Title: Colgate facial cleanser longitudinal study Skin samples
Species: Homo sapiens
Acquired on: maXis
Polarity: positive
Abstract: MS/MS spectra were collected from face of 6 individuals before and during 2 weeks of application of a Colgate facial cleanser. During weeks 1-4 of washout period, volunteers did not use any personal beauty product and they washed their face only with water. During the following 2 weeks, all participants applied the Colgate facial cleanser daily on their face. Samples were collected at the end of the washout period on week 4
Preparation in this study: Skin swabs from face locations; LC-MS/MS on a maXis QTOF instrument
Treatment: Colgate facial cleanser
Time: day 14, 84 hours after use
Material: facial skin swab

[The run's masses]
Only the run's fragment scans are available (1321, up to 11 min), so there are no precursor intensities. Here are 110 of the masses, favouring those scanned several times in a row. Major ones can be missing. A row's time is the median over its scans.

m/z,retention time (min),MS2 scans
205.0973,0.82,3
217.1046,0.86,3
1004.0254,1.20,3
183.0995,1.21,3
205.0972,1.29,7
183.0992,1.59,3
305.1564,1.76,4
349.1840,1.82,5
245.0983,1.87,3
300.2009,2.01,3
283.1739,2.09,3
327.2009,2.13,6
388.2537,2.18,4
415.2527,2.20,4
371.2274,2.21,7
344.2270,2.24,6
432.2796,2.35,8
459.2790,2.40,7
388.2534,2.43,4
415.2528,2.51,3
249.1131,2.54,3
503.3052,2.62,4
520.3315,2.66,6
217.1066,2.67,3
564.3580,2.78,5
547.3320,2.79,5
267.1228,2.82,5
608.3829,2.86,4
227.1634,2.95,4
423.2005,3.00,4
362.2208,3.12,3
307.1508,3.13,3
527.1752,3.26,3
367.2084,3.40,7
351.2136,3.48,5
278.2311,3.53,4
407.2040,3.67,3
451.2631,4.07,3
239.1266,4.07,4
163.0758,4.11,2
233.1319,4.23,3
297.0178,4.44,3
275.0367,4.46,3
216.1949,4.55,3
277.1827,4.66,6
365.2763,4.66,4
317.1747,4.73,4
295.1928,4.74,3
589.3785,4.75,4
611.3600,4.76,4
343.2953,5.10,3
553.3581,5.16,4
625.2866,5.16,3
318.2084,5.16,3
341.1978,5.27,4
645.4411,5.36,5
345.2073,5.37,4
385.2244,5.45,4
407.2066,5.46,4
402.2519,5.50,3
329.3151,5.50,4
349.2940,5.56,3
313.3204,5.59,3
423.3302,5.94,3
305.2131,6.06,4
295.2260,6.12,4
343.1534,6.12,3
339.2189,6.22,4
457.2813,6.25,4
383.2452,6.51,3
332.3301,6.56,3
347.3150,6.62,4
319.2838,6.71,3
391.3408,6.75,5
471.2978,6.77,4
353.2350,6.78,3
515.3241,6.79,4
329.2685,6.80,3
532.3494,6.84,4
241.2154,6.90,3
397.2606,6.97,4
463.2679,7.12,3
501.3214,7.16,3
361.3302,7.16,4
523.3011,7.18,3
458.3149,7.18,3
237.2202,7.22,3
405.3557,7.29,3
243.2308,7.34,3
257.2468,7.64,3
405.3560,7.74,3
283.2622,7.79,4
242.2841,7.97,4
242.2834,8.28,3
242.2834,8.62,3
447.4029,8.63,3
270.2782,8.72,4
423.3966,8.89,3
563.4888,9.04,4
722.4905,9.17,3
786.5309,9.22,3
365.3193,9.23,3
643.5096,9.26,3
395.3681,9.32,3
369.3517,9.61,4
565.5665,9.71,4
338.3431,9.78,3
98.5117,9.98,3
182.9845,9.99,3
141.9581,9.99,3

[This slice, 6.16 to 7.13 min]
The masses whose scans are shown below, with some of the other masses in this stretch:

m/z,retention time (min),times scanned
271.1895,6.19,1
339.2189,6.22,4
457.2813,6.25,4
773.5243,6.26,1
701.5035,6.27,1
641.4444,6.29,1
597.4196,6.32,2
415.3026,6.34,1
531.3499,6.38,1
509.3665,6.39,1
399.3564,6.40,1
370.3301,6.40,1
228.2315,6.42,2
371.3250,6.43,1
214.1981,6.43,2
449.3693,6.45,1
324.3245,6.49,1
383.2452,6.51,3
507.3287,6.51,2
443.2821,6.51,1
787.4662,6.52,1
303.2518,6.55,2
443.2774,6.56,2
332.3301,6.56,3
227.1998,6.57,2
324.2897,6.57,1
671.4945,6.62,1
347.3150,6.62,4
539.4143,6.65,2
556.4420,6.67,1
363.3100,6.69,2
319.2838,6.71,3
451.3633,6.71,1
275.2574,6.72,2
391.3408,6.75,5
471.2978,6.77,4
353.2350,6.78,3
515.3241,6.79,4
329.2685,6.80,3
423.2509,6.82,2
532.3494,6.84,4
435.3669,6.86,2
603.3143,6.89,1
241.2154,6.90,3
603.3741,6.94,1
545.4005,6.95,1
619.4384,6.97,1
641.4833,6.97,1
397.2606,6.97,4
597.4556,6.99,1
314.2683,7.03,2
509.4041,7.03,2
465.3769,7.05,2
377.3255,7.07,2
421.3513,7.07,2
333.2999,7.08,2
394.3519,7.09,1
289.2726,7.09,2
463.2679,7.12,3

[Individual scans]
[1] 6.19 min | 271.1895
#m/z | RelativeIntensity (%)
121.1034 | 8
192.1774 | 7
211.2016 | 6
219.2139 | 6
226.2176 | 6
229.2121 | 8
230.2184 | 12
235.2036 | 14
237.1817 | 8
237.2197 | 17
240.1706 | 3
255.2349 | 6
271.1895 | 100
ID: Ion formula probably C15H27O4+. A better scan would help confirm this.

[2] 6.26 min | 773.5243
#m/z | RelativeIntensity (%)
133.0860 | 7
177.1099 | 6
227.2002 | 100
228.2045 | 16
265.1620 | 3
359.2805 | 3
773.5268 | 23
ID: [M+H]+ of C38H76O15; probably CCCCCCCCCCCC(=O)OCCOCCOCCOCCOCCOCCOCCOCCOCCOCCOCCOCCOCCO or a near isomer. Likely class: Fatty Acyls.
Peak assignments: 133.0860 C6H13O3+; 227.2002 C14H27O2+; 773.5268 precursor

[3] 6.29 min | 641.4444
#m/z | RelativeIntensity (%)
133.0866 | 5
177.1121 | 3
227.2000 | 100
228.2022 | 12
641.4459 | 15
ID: [M+H]+ of C32H64O12; probably CCCCCCCCCCCC(=O)OCCOCCOCCOCCOCCOCCOCCOCCOCCOCCO or a near isomer. Likely class: Fatty Acyls.
Peak assignments: 133.0866 C6H13O3+; 227.2000 C14H27O2+; 641.4459 precursor

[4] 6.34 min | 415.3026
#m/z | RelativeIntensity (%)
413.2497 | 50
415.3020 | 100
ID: The ion is C21H44NaO6+. Another ion of the same compound would help confirm this.

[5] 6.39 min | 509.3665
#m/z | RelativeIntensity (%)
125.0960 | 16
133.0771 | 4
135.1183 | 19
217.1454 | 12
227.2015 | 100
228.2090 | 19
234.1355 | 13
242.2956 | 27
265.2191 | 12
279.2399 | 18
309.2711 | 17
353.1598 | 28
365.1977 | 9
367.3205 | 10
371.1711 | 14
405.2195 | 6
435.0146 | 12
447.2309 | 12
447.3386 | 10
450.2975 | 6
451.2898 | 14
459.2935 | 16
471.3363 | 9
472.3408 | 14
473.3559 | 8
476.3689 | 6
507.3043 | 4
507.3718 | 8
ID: Ion formula probably C26H53O9+. A better scan would help confirm this.

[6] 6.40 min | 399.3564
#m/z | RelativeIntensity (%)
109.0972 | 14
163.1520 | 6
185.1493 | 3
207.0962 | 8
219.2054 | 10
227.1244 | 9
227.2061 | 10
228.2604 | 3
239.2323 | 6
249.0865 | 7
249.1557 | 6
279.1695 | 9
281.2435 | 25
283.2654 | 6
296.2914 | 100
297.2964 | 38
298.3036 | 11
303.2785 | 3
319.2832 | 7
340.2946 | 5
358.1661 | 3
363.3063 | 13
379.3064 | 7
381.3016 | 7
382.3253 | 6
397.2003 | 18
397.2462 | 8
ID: Likely formula C23H46N2O3 ([M+H]+, ion C23H47N2O3+). Much of the strong signal is not assigned to this ion.

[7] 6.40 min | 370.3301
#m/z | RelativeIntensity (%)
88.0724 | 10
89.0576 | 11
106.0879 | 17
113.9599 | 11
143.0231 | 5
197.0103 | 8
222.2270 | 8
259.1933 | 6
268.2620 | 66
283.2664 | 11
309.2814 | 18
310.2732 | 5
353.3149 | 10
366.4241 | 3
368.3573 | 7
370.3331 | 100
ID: Ion formula probably C22H44NO3+.

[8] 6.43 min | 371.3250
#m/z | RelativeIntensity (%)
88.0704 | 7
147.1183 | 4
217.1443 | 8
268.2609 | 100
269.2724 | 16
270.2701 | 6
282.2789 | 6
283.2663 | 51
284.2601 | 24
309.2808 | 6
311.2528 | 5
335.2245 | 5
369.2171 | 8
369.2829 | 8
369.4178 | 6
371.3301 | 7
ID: Ion formula probably C21H43N2O3+. A better scan would help confirm this.
Peak assignments: 268.2609 C17H34NO+; 282.2789 C18H36NO+; 284.2601 C17H34NO2+; 309.2808 C20H37O2+; 371.3301 precursor

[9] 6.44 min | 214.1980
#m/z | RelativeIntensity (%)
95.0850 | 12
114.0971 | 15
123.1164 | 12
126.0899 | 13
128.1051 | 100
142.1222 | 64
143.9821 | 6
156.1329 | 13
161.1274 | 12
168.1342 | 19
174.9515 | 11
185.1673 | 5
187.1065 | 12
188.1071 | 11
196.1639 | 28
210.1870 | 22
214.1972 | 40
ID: Formula: undetermined. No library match.

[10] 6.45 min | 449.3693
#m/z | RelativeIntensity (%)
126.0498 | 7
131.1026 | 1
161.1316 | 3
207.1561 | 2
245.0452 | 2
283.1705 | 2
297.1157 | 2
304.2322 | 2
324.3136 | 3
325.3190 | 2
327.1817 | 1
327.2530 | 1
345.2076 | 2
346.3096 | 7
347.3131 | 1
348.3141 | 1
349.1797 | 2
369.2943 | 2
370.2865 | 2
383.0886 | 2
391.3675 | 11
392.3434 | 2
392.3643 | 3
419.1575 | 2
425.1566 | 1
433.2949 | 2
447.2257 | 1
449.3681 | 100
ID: The ion is C25H50N2NaO3+. Another ion of the same compound would help confirm this.

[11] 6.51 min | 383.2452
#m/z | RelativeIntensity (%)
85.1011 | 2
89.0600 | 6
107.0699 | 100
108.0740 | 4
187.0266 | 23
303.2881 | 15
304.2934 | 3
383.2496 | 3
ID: [M+H]+ of C18H38O6S; probably 2-(2-tetradecoxyethoxy)ethyl hydrogen sulfate, CCCCCCCCCCCCCCOCCOCCOS(=O)(=O)O or a near isomer. Likely class: Organic sulfuric acids and derivatives.
Peak assignments: 89.0600 C4H9O2+; 107.0699 C4H11O3+; 187.0266 C4H11O6S+; 303.2881 C18H39O3+; 383.2496 precursor

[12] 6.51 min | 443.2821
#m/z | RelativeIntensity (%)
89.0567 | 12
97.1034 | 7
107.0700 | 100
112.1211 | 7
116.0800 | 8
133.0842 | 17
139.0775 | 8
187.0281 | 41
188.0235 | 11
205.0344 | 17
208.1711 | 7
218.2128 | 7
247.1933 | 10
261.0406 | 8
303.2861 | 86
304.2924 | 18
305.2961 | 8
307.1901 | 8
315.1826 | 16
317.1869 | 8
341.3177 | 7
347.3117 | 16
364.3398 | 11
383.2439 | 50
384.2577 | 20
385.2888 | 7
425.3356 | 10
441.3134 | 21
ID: Ion formula probably C20H43O10+. The call may need more than this one scan. Much of the strong signal is not assigned to this ion.

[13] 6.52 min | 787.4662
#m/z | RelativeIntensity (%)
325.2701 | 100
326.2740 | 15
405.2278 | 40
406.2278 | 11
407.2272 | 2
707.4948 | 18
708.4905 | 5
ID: Elutes with scan 11, and together they fit one molecule, C18H38O6S, as [M+H]+ there and [2M+Na]+ here. So this ion is probably C36H76NaO12S2+.
Peak assignments: 325.2701 C18H38NaO3+; 707.4948 C35H72NaO12+

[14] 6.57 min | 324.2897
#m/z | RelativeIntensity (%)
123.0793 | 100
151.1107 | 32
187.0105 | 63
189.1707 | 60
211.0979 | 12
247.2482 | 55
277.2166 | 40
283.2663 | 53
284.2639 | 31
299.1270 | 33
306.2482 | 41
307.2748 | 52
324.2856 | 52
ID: Ion formula probably C20H38NO2+.

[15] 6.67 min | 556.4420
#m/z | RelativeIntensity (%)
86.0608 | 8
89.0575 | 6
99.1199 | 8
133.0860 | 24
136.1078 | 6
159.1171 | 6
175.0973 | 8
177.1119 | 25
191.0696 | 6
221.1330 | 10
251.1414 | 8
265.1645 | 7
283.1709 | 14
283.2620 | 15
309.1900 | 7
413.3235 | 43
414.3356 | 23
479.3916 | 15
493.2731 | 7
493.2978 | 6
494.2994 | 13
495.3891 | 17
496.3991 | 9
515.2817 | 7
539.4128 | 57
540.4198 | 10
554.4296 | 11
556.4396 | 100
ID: Likely formula C28H58O9 ([M+NH4]+, ion C28H62NO9+).
Peak assignments: 133.0860 C6H13O3+; 159.1171 C12H15+; 175.0973 C8H15O4+; 177.1119 C8H17O4+; 191.0696 C11H11O3+; 221.1330 C17H17+; 265.1645 C12H25O6+; 283.2620 C18H35O2+; 479.3916 C26H55O7+; 495.3891 C26H55O8+; 539.4128 C28H59O9+; 556.4396 precursor
Chance of each structure for C28H58O9 [M+NH4]+: Octaethylene glycol monododecyl ether, CCCCCCCCCCCCOCCOCCOCCOCCOCCOCCOCCOCCO: 0.49; other: 0.51

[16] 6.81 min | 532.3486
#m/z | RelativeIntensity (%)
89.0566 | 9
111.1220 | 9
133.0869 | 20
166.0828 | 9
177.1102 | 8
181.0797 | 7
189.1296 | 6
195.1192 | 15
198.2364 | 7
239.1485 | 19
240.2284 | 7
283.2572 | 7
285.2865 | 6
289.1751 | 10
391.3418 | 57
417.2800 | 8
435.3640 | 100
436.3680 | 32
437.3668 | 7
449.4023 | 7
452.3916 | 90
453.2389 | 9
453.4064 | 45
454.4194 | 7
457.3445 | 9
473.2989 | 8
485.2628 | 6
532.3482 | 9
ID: Ion formula probably C24H54NO9S+. A better scan would help confirm this.
Peak assignments: 133.0869 C6H13O3+; 189.1296 C10H21OS+; 195.1192 C12H19S+; 239.1485 C10H23O6+; 391.3418 C22H47O5+; 435.3640 C24H51O6+; 532.3482 precursor
Chance of each structure for C24H50O9S [M+NH4]+: CCCCCCCCCCCCCCOCCOCCOCCOCCOCCOS(=O)(=O)O: 0.33; other: 0.67

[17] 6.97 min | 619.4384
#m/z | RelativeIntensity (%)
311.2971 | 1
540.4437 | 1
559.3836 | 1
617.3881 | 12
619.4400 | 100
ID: Ion formula probably C31H64NaO10+. Another ion of the same compound would help confirm this.

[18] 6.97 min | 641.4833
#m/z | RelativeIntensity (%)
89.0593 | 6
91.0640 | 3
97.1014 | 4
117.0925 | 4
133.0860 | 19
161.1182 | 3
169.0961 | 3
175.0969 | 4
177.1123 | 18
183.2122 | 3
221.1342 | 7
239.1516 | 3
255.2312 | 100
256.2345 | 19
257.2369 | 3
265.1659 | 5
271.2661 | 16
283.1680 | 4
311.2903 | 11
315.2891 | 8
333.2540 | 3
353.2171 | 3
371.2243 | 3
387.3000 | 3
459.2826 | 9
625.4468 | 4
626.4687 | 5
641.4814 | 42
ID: Likely formula C33H68O11 ([M+H]+, ion C33H69O11+).
Peak assignments: 89.0593 C4H9O2+; 97.1014 C7H13+; 133.0860 C6H13O3+; 175.0969 C8H15O4+; 177.1123 C8H17O4+; 255.2312 C16H31O2+; 265.1659 C12H25O6+; 315.2891 C19H39O3+; 459.2826 C20H43O11+; 625.4468 C32H65O11+; 641.4814 precursor
Chance of each structure for C33H68O11 [M+H]+: C13-Alcohol-10-ethoxylate, CCCCCCCCCCCCCOCCOCCOCCOCCOCCOCCOCCOCCOCCOCCO: 0.46; other: 0.54

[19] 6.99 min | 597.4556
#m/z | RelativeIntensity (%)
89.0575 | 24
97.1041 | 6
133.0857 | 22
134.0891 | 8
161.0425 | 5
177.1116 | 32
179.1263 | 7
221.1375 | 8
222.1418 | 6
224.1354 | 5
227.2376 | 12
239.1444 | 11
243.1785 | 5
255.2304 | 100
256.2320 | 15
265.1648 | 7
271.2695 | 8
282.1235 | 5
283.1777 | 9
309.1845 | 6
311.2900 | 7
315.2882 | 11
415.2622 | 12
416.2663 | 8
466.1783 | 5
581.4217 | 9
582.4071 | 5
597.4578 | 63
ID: Likely formula C31H64O10 ([M+H]+, ion C31H65O10+). Likely class: Organooxygen compounds.
Peak assignments: 133.0857 C6H13O3+; 177.1116 C8H17O4+; 179.1263 C8H19O4+; 221.1375 C10H21O5+; 227.2376 C15H31O+; 239.1444 C17H19O+; 255.2304 C16H31O2+; 265.1648 C12H25O6+; 315.2882 C19H39O3+; 581.4217 C30H61O10+; 597.4578 precursor
Chance of each structure for C31H64O10 [M+H]+: CCCCCCCCCCCCCOCCOCCOCCOCCOCCOCCOCCOCCOCCO: 0.31; CC(C)CCCCCCCCCCOCCOCCOCCOCCOCCOCCOCCOCCOCCO: 0.05; CCCCCCCCCCC(C)COCCOCCOCCOCCOCCOCCOCCOCCOCCO: 0.04; other: 0.60

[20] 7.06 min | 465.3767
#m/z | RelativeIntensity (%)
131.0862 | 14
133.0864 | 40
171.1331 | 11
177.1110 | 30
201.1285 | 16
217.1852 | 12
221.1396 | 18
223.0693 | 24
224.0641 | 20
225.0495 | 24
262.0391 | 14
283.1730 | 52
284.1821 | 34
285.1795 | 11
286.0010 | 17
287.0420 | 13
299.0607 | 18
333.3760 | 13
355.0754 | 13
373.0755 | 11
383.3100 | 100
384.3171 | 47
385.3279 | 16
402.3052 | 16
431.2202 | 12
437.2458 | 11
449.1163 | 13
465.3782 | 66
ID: Ion formula probably C25H53O7+. Much of the strong signal is not assigned to this ion.

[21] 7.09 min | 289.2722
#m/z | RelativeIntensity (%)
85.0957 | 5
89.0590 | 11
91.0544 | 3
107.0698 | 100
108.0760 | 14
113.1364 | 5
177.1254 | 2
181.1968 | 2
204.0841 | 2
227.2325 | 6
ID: Likely formula C17H36O3 ([M+H]+, ion C17H37O3+). A better scan would help confirm this.
Peak assignments: 107.0698 C4H11O3+
Chance of each structure for C17H36O3 [M+H]+: 2-(2-tridecoxyethoxy)ethanol, CCCCCCCCCCCCCOCCOCCO: 0.10; other: 0.90

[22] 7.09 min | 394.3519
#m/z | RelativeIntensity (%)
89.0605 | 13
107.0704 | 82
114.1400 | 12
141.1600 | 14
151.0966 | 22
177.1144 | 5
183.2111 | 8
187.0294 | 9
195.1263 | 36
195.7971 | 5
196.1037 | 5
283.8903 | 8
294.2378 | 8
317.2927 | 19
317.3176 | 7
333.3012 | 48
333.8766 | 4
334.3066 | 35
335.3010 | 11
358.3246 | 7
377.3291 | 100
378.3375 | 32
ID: Ion formula probably C21H48NO5+. Another ion of the same compound would help confirm this.

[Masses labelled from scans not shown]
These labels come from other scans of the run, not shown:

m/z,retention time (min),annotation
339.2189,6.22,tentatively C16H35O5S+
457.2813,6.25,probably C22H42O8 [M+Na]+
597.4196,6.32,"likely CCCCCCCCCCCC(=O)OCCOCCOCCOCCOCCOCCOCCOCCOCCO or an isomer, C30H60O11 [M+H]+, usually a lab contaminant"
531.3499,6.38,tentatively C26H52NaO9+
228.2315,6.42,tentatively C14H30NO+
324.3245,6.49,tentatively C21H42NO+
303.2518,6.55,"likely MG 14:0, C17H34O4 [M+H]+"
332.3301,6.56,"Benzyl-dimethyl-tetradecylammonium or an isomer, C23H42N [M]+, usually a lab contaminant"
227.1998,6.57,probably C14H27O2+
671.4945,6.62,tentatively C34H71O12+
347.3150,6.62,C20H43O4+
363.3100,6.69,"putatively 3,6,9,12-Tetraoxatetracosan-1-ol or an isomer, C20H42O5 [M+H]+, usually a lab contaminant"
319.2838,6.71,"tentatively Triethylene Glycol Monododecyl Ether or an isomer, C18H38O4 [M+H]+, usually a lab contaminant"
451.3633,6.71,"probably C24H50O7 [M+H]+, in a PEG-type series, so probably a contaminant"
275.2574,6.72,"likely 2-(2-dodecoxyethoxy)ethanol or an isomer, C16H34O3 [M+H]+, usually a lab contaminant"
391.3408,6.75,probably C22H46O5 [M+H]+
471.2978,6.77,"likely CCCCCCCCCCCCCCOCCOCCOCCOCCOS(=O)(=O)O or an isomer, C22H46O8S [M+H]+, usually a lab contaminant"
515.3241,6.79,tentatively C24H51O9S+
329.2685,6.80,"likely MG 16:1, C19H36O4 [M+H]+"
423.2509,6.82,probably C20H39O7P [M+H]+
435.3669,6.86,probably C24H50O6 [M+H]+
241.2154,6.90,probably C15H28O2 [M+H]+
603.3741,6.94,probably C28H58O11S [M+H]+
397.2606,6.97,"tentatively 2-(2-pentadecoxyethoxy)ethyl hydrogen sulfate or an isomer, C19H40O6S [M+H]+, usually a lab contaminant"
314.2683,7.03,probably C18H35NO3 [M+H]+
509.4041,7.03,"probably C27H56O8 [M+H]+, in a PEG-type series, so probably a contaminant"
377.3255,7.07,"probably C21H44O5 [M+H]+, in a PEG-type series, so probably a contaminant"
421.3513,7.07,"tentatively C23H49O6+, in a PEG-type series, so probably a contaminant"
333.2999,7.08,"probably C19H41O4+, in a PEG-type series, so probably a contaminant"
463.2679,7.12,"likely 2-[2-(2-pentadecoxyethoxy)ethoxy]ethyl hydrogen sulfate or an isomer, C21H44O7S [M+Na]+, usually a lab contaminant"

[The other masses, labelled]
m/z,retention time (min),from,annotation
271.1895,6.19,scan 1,tentatively C15H27O4+
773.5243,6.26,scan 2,"likely CCCCCCCCCCCC(=O)OCCOCCOCCOCCOCCOCCOCCOCCOCCOCCOCCOCCOCCO or an isomer, C38H76O15 [M+H]+, usually a lab contaminant"
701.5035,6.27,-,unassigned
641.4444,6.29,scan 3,"likely CCCCCCCCCCCC(=O)OCCOCCOCCOCCOCCOCCOCCOCCOCCOCCO or an isomer, C32H64O12 [M+H]+, usually a lab contaminant"
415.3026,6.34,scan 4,probably C21H44NaO6+
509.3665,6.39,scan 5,tentatively C26H53O9+
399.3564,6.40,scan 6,probably C23H46N2O3 [M+H]+ (the spectrum may be mixed)
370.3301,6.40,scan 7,tentatively C22H44NO3+
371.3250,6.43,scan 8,tentatively C21H43N2O3+
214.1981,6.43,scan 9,unassigned
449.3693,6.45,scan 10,probably C25H50N2NaO3+
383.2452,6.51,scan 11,"likely 2-(2-tetradecoxyethoxy)ethyl hydrogen sulfate or an isomer, C18H38O6S [M+H]+, usually a lab contaminant"
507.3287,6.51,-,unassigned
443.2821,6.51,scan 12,tentatively C20H43O10+ (the spectrum may be mixed)
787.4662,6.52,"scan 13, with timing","probably [2M+Na]+ of the molecule that gives 383.2452 (C18H38O6S), usually a lab contaminant"
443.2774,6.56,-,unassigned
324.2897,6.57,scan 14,tentatively C20H38NO2+
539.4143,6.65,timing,probably [M+H]+ of the molecule that gives 556.4420 (C28H58O9)
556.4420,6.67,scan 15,probably C28H58O9 [M+NH4]+
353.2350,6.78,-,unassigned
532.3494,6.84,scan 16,tentatively C24H54NO9S+
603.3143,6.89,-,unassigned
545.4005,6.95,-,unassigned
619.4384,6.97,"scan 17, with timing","probably [M+Na]+ of the molecule that gives 597.4556 (C31H64O10), in a PEG-type series, so probably a contaminant"
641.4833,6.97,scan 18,"probably C33H68O11 [M+H]+, in a PEG-type series, so probably a contaminant"
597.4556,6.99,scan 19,"probably C31H64O10 [M+H]+, in a PEG-type series, so probably a contaminant"
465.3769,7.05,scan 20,"tentatively C25H53O7+ (the spectrum may be mixed), in a PEG-type series, so probably a contaminant"
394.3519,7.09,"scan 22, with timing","probably [M+NH4]+ of the molecule that gives 377.3255 (C21H44O5), in a PEG-type series, so probably a contaminant"
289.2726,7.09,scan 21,"probably C17H36O3 [M+H]+, in a PEG-type series, so probably a contaminant"

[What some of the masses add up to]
- At 6.51 min, 2 masses probably come from one molecule, likely 2-(2-tetradecoxyethoxy)ethyl hydrogen sulfate or an isomer (C18H38O6S), usually a lab contaminant: 383.2452 [M+H]+ and 787.4662 [2M+Na]+.
- At 6.67 min, 2 masses probably come from one molecule, C28H58O9: 556.4420 [M+NH4]+ and 539.4143 [M+H]+.
- At 6.99 min, 2 masses probably come from one molecule, C31H64O10, in a PEG-type series, so probably a contaminant: 597.4556 [M+H]+ and 619.4384 [M+Na]+.
- At 7.07 min, 2 masses probably come from one molecule, C21H44O5, in a PEG-type series, so probably a contaminant: 377.3255 [M+H]+ and 394.3519 [M+NH4]+.